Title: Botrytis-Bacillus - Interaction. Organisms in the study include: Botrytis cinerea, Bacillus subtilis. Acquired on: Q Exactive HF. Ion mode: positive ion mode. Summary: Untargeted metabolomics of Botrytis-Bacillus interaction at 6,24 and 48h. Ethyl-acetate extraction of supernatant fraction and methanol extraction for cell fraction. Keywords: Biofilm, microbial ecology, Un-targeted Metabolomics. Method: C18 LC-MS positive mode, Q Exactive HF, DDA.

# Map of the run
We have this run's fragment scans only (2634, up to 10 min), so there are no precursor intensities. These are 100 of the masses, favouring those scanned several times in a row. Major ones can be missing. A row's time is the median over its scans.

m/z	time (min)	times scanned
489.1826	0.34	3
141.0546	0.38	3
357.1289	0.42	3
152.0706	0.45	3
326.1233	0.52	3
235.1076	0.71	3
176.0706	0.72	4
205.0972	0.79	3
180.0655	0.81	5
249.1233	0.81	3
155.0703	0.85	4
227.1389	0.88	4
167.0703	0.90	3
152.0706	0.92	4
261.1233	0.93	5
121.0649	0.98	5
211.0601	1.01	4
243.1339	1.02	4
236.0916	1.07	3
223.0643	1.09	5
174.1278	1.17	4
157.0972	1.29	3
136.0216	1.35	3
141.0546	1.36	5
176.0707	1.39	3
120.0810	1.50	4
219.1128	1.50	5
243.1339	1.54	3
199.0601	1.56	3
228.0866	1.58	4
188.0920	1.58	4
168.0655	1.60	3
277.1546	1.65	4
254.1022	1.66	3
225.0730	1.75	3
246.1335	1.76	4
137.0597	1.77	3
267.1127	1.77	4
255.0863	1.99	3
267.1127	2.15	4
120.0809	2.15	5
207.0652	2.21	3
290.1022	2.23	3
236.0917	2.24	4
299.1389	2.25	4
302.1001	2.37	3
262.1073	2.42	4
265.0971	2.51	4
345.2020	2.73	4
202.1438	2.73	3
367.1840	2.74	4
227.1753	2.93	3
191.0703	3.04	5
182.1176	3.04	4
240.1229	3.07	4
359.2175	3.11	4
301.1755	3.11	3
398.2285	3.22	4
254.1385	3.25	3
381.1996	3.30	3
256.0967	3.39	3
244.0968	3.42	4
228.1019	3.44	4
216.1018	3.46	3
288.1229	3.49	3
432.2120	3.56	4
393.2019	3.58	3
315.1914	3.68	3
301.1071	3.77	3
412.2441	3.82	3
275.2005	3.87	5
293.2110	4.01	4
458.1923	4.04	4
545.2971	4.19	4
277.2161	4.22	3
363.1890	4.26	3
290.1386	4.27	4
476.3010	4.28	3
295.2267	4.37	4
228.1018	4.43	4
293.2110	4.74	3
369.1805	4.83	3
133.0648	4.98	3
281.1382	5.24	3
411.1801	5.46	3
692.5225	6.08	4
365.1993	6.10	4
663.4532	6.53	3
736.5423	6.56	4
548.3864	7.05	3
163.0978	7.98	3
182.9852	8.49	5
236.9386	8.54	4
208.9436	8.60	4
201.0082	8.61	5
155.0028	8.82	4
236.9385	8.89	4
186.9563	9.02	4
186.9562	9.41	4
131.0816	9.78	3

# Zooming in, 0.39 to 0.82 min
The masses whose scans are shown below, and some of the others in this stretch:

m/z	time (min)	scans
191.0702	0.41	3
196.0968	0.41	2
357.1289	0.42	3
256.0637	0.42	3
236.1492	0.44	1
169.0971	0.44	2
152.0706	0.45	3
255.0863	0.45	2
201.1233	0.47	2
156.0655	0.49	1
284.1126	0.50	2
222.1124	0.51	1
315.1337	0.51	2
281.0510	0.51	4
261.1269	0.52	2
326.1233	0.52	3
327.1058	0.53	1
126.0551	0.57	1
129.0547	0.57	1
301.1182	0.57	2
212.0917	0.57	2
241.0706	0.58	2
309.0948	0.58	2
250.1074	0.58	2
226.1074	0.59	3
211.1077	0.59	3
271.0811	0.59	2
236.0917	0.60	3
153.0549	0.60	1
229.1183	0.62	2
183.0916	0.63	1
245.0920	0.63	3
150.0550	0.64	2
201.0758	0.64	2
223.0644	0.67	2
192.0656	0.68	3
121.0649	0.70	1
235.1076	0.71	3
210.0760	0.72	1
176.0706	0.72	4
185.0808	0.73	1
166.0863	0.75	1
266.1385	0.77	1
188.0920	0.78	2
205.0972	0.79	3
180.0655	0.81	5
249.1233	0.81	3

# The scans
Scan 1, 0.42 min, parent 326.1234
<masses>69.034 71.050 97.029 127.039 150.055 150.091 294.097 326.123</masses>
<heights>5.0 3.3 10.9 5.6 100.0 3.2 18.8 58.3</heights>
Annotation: Composition C15H20NO7+; not identified further. Confidence 0.98.
Assigned peaks: 69.034 = C4H5O+; 97.029 = C5H5O2+; 127.039 = C6H7O3+; 150.055 = C8H8NO2+; 326.123 = C15H20NO7+ precursor

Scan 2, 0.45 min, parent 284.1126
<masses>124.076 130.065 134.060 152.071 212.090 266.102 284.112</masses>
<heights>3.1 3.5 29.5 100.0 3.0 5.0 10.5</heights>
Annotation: Ion C13H18NO6+, likely [M+H]+ of C13H17NO6; structure open. Confidence 0.75.
Assigned peaks: 134.060 = C8H8NO+; 152.071 = C8H10NO2+; 266.102 = C13H16NO5+ (H2O lost); 284.112 = C13H18NO6+ precursor

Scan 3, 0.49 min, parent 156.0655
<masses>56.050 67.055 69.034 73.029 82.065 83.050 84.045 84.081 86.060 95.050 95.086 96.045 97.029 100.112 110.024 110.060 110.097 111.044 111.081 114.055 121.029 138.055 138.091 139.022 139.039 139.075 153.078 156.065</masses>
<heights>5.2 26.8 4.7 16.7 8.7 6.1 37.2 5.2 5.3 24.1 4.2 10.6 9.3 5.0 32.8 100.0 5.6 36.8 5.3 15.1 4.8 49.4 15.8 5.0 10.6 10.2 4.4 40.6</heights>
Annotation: Composition C7H10NO3+; not identified further. Confidence 0.98.
Assigned peaks: 56.050 = C3H6N+; 67.055 = C5H7+ (C2H3NO3 lost); 69.034 = C4H5O+ (C3H5NO2 lost); 73.029 = C3H5O2+ (C4H5NO lost); 82.065 = C5H8N+ (C2H2O3 lost); 83.050 = C5H7O+ (C2H3NO2 lost); 84.045 = C4H6NO+ (C3H4O2 lost); 84.081 = C5H10N+ (C2O3 lost); 86.060 = C4H8NO+ (C3H2O2 lost); 95.050 = C6H7O+ (CH3NO2 lost); 96.045 = C5H6NO+ (C2H4O2 lost); 97.029 = C5H5O2+ (C2H5NO lost); 110.024 = C5H4NO2+ (C2H6O lost); 110.060 = C6H8NO+ (CH2O2 lost); 111.044 = C6H7O2+ (CH3NO lost); 114.055 = C5H8NO2+ (C2H2O lost); 121.029 = C7H5O2+ (H2O + NH3 lost); 138.055 = C7H8NO2+ (H2O lost); 139.039 = C7H7O3+ (NH3 lost); 156.065 = C7H10NO3+ precursor

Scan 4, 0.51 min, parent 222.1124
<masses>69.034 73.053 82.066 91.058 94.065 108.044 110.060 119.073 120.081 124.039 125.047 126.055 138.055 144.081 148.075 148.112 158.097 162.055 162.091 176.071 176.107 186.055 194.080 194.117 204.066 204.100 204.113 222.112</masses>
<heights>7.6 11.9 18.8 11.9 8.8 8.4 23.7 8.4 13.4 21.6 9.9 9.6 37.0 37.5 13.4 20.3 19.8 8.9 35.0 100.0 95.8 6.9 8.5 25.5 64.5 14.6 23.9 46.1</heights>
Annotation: Ion C12H16NO3+, likely [M+H]+ of C12H15NO3; structure open. Confidence 0.89.
Assigned peaks: 69.034 = C4H5O+; 82.066 = C5H8N+; 94.065 = C6H8N+; 108.044 = C6H6NO+; 110.060 = C6H8NO+; 120.081 = C8H10N+; 124.039 = C6H6NO2+ (C6H10O lost); 126.055 = C6H8NO2+ (C6H8O lost); 138.055 = C7H8NO2+ (C5H8O lost); 144.081 = C10H10N+ (C2H6O3 lost); 148.075 = C9H10NO+ (C3H6O2 lost); 148.112 = C10H14N+ (C2H2O3 lost); 158.097 = C11H12N+ (CH2O2 + H2O lost); 162.055 = C9H8NO2+ (C3H8O lost); 162.091 = C10H12NO+ (C2H4O2 lost); 176.071 = C10H10NO2+ (C2H6O lost); 176.107 = C11H14NO+ (CH2O2 lost); 194.117 = C11H16NO2+ (CO lost); 222.112 = C12H16NO3+ precursor

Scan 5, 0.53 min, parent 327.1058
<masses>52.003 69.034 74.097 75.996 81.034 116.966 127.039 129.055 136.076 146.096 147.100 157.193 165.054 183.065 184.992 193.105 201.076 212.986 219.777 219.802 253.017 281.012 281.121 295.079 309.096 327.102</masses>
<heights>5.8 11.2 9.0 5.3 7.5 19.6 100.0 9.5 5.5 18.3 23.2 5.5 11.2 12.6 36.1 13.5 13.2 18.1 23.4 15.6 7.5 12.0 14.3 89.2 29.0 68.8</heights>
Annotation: Losses from the precursor: H2O to 309.096, C6H10O5 to 165.054. Small ions: 136.076 C8H10NO+, 129.055 C6H9O3+, 127.039 C6H7O3+, 81.034 C5H5O+, 74.097 C4H12N+, 69.034 C4H5O+.

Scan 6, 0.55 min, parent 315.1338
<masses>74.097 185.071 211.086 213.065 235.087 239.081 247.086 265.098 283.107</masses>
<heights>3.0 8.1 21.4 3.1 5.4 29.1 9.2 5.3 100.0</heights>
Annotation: Ion C17H19N2O4+, likely [M+H]+ of C17H18N2O4; structure open.

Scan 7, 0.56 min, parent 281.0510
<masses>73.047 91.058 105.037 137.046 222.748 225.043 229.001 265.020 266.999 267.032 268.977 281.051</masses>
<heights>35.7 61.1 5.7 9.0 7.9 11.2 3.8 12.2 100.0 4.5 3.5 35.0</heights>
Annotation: Likely siloxane background ion. Confidence 0.95.

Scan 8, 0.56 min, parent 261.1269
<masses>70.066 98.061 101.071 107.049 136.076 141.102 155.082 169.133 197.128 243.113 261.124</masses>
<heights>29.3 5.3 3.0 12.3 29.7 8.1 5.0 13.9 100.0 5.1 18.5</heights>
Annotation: Ion C11H21N2O3S+, likely [M+H]+ of C11H20N2O3S; structure open. Confidence 0.93. Class: Carboxylic acids and derivatives.
Assigned peaks: 70.066 = C4H8N+; 98.061 = C5H8NO+; 107.049 = C7H7O+; 136.076 = C8H10NO+; 141.102 = C7H13N2O+; 155.082 = C7H11N2O2+; 169.133 = C9H17N2O+ (C2H4O2S lost); 197.128 = C10H17N2O2+ (CH4OS lost)

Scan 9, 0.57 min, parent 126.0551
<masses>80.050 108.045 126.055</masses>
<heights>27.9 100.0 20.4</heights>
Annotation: Composition C6H8NO2+; not identified further. Confidence 0.99.
Assigned peaks: 80.050 = C5H6N+ (CH2O2 lost); 108.045 = C6H6NO+ (H2O lost); 126.055 = C6H8NO2+ precursor

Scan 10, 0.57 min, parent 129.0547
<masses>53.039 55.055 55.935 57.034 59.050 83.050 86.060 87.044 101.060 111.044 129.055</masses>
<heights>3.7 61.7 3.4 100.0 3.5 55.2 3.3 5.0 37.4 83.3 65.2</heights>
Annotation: Composition C6H9O3+; not identified further. Confidence 0.99.
Assigned peaks: 55.055 = C4H7+ (C2H2O3 lost); 57.034 = C3H5O+ (C3H4O2 lost); 83.050 = C5H7O+ (CH2O2 lost); 87.044 = C4H7O2+ (C2H2O lost); 101.060 = C5H9O2+ (CO lost); 111.044 = C6H7O2+ (H2O lost); 129.055 = C6H9O3+ precursor

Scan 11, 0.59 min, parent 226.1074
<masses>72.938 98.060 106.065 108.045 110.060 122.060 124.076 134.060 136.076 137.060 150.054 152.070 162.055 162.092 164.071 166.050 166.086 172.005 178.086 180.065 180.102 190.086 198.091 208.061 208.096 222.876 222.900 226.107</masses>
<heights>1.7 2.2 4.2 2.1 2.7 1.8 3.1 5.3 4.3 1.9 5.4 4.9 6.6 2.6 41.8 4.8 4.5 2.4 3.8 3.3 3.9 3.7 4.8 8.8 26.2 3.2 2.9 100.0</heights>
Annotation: Ion C11H16NO4+, likely [M+H]+ of C11H15NO4; structure open. Confidence 0.82.
Assigned peaks: 98.060 = C5H8NO+; 106.065 = C7H8N+; 108.045 = C6H6NO+; 110.060 = C6H8NO+; 122.060 = C7H8NO+; 124.076 = C7H10NO+; 134.060 = C8H8NO+ (C3H8O3 lost); 136.076 = C8H10NO+ (C3H6O3 lost); 137.060 = C8H9O2+ (C3H7NO2 lost); 150.054 = C8H8NO2+ (C3H8O2 lost); 152.070 = C8H10NO2+ (C3H6O2 lost); 162.055 = C9H8NO2+; 162.092 = C10H12NO+ (CH2O2 + H2O lost); 164.071 = C9H10NO2+ (C2H6O2 lost); 166.050 = C8H8NO3+ (C3H8O lost); 166.086 = C9H12NO2+ (C2H4O2 lost); 178.086 = C10H12NO2+ (CH4O2 lost); 180.102 = C10H14NO2+ (CH2O2 lost); 190.086 = C11H12NO2+ (2 H2O lost); 226.107 = C11H16NO4+ precursor

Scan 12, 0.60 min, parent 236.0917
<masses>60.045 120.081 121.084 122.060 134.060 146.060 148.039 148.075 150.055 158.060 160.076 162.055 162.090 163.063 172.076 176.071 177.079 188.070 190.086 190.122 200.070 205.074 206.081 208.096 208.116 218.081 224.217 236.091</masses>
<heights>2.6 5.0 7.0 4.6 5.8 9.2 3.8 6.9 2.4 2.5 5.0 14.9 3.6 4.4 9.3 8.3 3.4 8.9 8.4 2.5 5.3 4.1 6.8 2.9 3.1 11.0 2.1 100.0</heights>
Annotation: Ion C12H14NO4+, likely [M+H]+ of C12H13NO4; structure open. Confidence 0.78.
Assigned peaks: 60.045 = C2H6NO+; 120.081 = C8H10N+; 122.060 = C7H8NO+; 134.060 = C8H8NO+; 146.060 = C9H8NO+ (C3H6O3 lost); 148.039 = C8H6NO2+ (C4H8O2 lost); 148.075 = C9H10NO+ (C3H4O3 lost); 150.055 = C8H8NO2+ (C4H6O2 lost); 158.060 = C10H8NO+ (C2H6O3 lost); 160.076 = C10H10NO+ (C2H4O3 lost); 162.055 = C9H8NO2+ (C3H6O2 lost); 163.063 = C9H9NO2+•; 172.076 = C11H10NO+ (CH2O2 + H2O lost); 176.071 = C10H10NO2+ (C2H4O2 lost); 177.079 = C10H11NO2+•; 188.070 = C11H10NO2+ (CH4O2 lost); 190.086 = C11H12NO2+ (CH2O2 lost); 205.074 = C11H11NO3+•; 206.081 = C11H12NO3+ (CH2O lost); 218.081 = C12H12NO3+ (H2O lost); 236.091 = C12H14NO4+ precursor

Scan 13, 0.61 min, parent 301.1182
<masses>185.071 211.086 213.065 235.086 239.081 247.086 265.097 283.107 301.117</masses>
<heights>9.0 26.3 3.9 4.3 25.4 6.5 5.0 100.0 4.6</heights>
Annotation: [M+H]+ of C16H16N2O4; best candidate, uncertain: 3,4,5-trihydroxy-1-(9H-pyrido[3,4-b]indol-1-yl)pentan-1-one, O=C(CC(O)C(O)CO)c1nccc2c1[nH]c1ccccc12. Confidence 0.64. Class: Harmala alkaloids.
Assigned peaks: 185.071 = C11H9N2O+; 211.086 = C13H11N2O+ (C3H6O3 lost); 235.086 = C15H11N2O+; 239.081 = C14H11N2O2+ (C2H6O2 lost); 247.086 = C16H11N2O+ (3 H2O lost); 265.097 = C16H13N2O2+ (2 H2O lost); 283.107 = C16H15N2O3+ (H2O lost); 301.117 = C16H17N2O4+ precursor
Possible structures for C16H16N2O4 [M+H]+ (probability): 3,4,5-trihydroxy-1-(9H-pyrido[3,4-b]indol-1-yl)pentan-1-one, O=C(CC(O)C(O)CO)c1nccc2c1[nH]c1ccccc12 0.64; 3,4,5-trihydroxy-2-(9H-pyrido[3,4-b]indol-1-yl)pentanal, O=CC(c1nccc2c1[nH]c1ccccc12)C(O)C(O)CO 0.03; none of these 0.33

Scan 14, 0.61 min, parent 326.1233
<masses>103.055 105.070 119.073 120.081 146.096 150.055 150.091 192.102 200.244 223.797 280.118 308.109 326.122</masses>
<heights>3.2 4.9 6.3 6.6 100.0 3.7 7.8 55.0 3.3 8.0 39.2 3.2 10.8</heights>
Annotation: Ion C15H20NO7+, likely [M+H]+ of C15H19NO7; structure open. Confidence 0.89. Class: Carboxylic acids and derivatives.
Assigned peaks: 105.070 = C8H9+; 120.081 = C8H10N+; 146.096 = C10H12N+; 192.102 = C11H14NO2+; 326.122 = C15H20NO7+ precursor

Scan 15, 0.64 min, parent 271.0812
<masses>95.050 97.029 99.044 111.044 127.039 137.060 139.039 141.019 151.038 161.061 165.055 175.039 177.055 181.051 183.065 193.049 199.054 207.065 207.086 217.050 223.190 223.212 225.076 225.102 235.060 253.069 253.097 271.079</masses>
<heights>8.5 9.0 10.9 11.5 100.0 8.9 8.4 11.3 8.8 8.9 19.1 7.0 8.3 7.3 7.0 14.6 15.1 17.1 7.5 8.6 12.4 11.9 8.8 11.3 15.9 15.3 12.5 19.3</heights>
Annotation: Ion C12H15O7+, likely [M+H]+ of C12H14O7; structure open. Confidence 0.71.
Assigned peaks: 95.050 = C6H7O+; 97.029 = C5H5O2+; 99.044 = C5H7O2+; 111.044 = C6H7O2+; 127.039 = C6H7O3+; 137.060 = C8H9O2+; 139.039 = C7H7O3+; 141.019 = C6H5O4+; 151.038 = C8H7O3+; 161.061 = C10H9O2+; 165.055 = C9H9O3+; 175.039 = C10H7O3+; 177.055 = C10H9O3+ (C2H6O4 lost); 183.065 = C9H11O4+ (C3H4O3 lost); 193.049 = C10H9O4+ (C2H6O3 lost); 207.065 = C11H11O4+ (CH2O2 + H2O lost); 217.050 = C12H9O4+ (3 H2O lost); 225.076 = C11H13O5+ (CH2O2 lost); 235.060 = C12H11O5+ (2 H2O lost); 271.079 = C12H15O7+ precursor

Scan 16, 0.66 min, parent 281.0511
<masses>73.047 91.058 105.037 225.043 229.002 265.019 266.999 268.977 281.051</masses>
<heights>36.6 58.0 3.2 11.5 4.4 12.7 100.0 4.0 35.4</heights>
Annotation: Likely siloxane background ion. Confidence 0.95.

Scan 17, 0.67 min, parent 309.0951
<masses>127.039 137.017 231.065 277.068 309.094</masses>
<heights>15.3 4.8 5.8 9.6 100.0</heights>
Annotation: Tentative composition C13H18NaO7+. A better scan would help confirm this.

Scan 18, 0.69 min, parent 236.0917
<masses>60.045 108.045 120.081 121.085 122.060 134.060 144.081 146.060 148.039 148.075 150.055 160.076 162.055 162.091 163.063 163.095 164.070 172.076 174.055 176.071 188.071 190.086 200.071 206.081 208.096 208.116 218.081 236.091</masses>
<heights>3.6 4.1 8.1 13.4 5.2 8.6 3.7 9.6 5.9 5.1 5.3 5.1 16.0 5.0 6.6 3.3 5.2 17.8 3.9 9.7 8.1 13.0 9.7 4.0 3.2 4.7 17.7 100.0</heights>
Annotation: Ion C12H14NO4+, likely [M+H]+ of C12H13NO4; structure open. Confidence 0.78.
Assigned peaks: 60.045 = C2H6NO+; 108.045 = C6H6NO+; 120.081 = C8H10N+; 122.060 = C7H8NO+; 134.060 = C8H8NO+; 144.081 = C10H10N+ (C2H4O4 lost); 146.060 = C9H8NO+ (C3H6O3 lost); 148.039 = C8H6NO2+ (C4H8O2 lost); 148.075 = C9H10NO+ (C3H4O3 lost); 150.055 = C8H8NO2+ (C4H6O2 lost); 160.076 = C10H10NO+ (C2H4O3 lost); 162.055 = C9H8NO2+ (C3H6O2 lost); 162.091 = C10H12NO+ (C2H2O3 lost); 163.063 = C9H9NO2+•; 164.070 = C9H10NO2+ (C3H4O2 lost); 172.076 = C11H10NO+ (CH2O2 + H2O lost); 174.055 = C10H8NO2+ (C2H6O2 lost); 176.071 = C10H10NO2+ (C2H4O2 lost); 188.071 = C11H10NO2+ (CH4O2 lost); 190.086 = C11H12NO2+ (CH2O2 lost); 200.071 = C12H10NO2+ (2 H2O lost); 206.081 = C11H12NO3+ (CH2O lost); 208.096 = C11H14NO3+ (CO lost); 218.081 = C12H12NO3+ (H2O lost); 236.091 = C12H14NO4+ precursor

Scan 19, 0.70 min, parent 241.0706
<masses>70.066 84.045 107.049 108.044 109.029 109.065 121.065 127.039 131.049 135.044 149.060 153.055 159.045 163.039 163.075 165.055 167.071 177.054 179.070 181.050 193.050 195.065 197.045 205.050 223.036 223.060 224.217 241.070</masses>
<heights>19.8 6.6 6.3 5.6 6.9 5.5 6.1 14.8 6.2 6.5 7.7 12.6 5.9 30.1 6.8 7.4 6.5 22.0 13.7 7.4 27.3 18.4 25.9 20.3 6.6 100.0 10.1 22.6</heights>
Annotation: Losses from the precursor: H2O to 223.060, 2 H2O to 205.050, CH2O2 to 195.065, CH2O2 + H2O to 177.054. Small ions: 153.055 C8H9O3+, 131.049 C9H7O+, 127.039 C6H7O3+, 121.065 C8H9O+, 109.065 C7H9O+, 109.029 C6H5O2+, 108.044 C6H6NO+, 107.049 C7H7O+, 84.045 C4H6NO+.

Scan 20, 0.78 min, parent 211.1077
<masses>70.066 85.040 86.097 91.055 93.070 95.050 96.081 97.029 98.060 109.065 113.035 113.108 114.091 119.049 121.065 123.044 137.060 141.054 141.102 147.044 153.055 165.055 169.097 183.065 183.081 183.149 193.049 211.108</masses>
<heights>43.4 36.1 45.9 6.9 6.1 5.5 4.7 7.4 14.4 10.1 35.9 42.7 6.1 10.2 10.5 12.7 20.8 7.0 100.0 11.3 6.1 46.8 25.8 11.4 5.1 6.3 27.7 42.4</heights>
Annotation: Composition C10H15N2O3+; not identified further. Confidence 0.98. Class: Carboxylic acids and derivatives.
Assigned peaks: 70.066 = C4H8N+; 85.040 = C3H5N2O+; 86.097 = C5H12N+; 91.055 = C7H7+; 93.070 = C7H9+; 95.050 = C6H7O+; 96.081 = C6H10N+; 97.029 = C5H5O2+; 98.060 = C5H8NO+; 109.065 = C7H9O+; 113.035 = C4H5N2O2+ (C6H10O lost); 113.108 = C6H13N2+ (C4H2O3 lost); 114.091 = C6H12NO+ (C4H3NO2 lost); 119.049 = C8H7O+ (C2H8N2O2 lost); 121.065 = C8H9O+ (C2H6N2O2 lost); 123.044 = C7H7O2+ (C3H8N2O lost); 137.060 = C8H9O2+ (C2H6N2O lost); 141.054 = C7H9O3+ (C3H6N2 lost); 141.102 = C7H13N2O+ (C3H2O2 lost); 147.044 = C9H7O2+; 153.055 = C8H9O3+ (C2H6N2 lost); 165.055 = C9H9O3+ (CH6N2 lost); 169.097 = C8H13N2O2+ (C2H2O lost); 211.108 = C10H15N2O3+ precursor

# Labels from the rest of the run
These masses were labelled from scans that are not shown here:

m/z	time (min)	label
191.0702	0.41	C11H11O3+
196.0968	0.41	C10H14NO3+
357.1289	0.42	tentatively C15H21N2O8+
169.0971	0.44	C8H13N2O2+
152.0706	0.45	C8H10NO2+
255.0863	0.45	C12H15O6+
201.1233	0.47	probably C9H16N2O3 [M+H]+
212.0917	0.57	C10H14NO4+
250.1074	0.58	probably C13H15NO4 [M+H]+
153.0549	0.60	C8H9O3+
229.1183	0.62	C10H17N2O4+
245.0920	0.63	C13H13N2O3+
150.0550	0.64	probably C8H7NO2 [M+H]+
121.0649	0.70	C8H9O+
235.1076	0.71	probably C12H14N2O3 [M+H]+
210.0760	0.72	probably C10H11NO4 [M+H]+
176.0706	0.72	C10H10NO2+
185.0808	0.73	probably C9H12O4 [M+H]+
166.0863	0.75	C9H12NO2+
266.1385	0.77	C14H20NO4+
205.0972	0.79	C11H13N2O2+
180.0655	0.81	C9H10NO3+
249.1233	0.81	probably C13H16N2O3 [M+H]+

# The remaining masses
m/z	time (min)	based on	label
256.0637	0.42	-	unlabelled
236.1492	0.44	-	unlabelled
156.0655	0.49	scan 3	C7H10NO3+
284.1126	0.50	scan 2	probably C13H17NO6 [M+H]+
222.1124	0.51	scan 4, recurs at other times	probably C12H15NO3 [M+H]+ (perhaps background, or a peak's tail)
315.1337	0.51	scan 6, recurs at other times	probably C17H18N2O4 [M+H]+ (perhaps background, or a peak's tail)
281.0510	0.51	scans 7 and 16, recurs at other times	probably a siloxane background ion (perhaps background, or a peak's tail)
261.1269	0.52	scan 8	probably C11H20N2O3S [M+H]+
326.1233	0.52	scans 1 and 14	probably C15H19NO7 [M+H]+
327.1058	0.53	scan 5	unlabelled
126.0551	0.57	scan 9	C6H8NO2+
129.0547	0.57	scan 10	C6H9O3+
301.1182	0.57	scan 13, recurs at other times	tentatively 3,4,5-trihydroxy-1-(9H-pyrido[3,4-b]indol-1-yl)pentan-1-one, C16H16N2O4 [M+H]+ (perhaps background, or a peak's tail)
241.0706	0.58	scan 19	unlabelled
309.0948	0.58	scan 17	tentatively C13H18NaO7+
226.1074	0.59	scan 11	probably C11H15NO4 [M+H]+
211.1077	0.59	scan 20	C10H15N2O3+
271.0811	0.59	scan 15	probably C12H14O7 [M+H]+
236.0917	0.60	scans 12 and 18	probably C12H13NO4 [M+H]+
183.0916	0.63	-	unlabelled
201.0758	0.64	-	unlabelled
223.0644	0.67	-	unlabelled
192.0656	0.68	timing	probably [M+H-H2O]+ of the molecule that gives 210.0760 (C10H11NO4)
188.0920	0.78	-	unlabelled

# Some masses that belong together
- At 0.72 min, 2 masses probably come from one molecule, C10H11NO4: 210.0760 [M+H]+ and 192.0656 [M+H-H2O]+.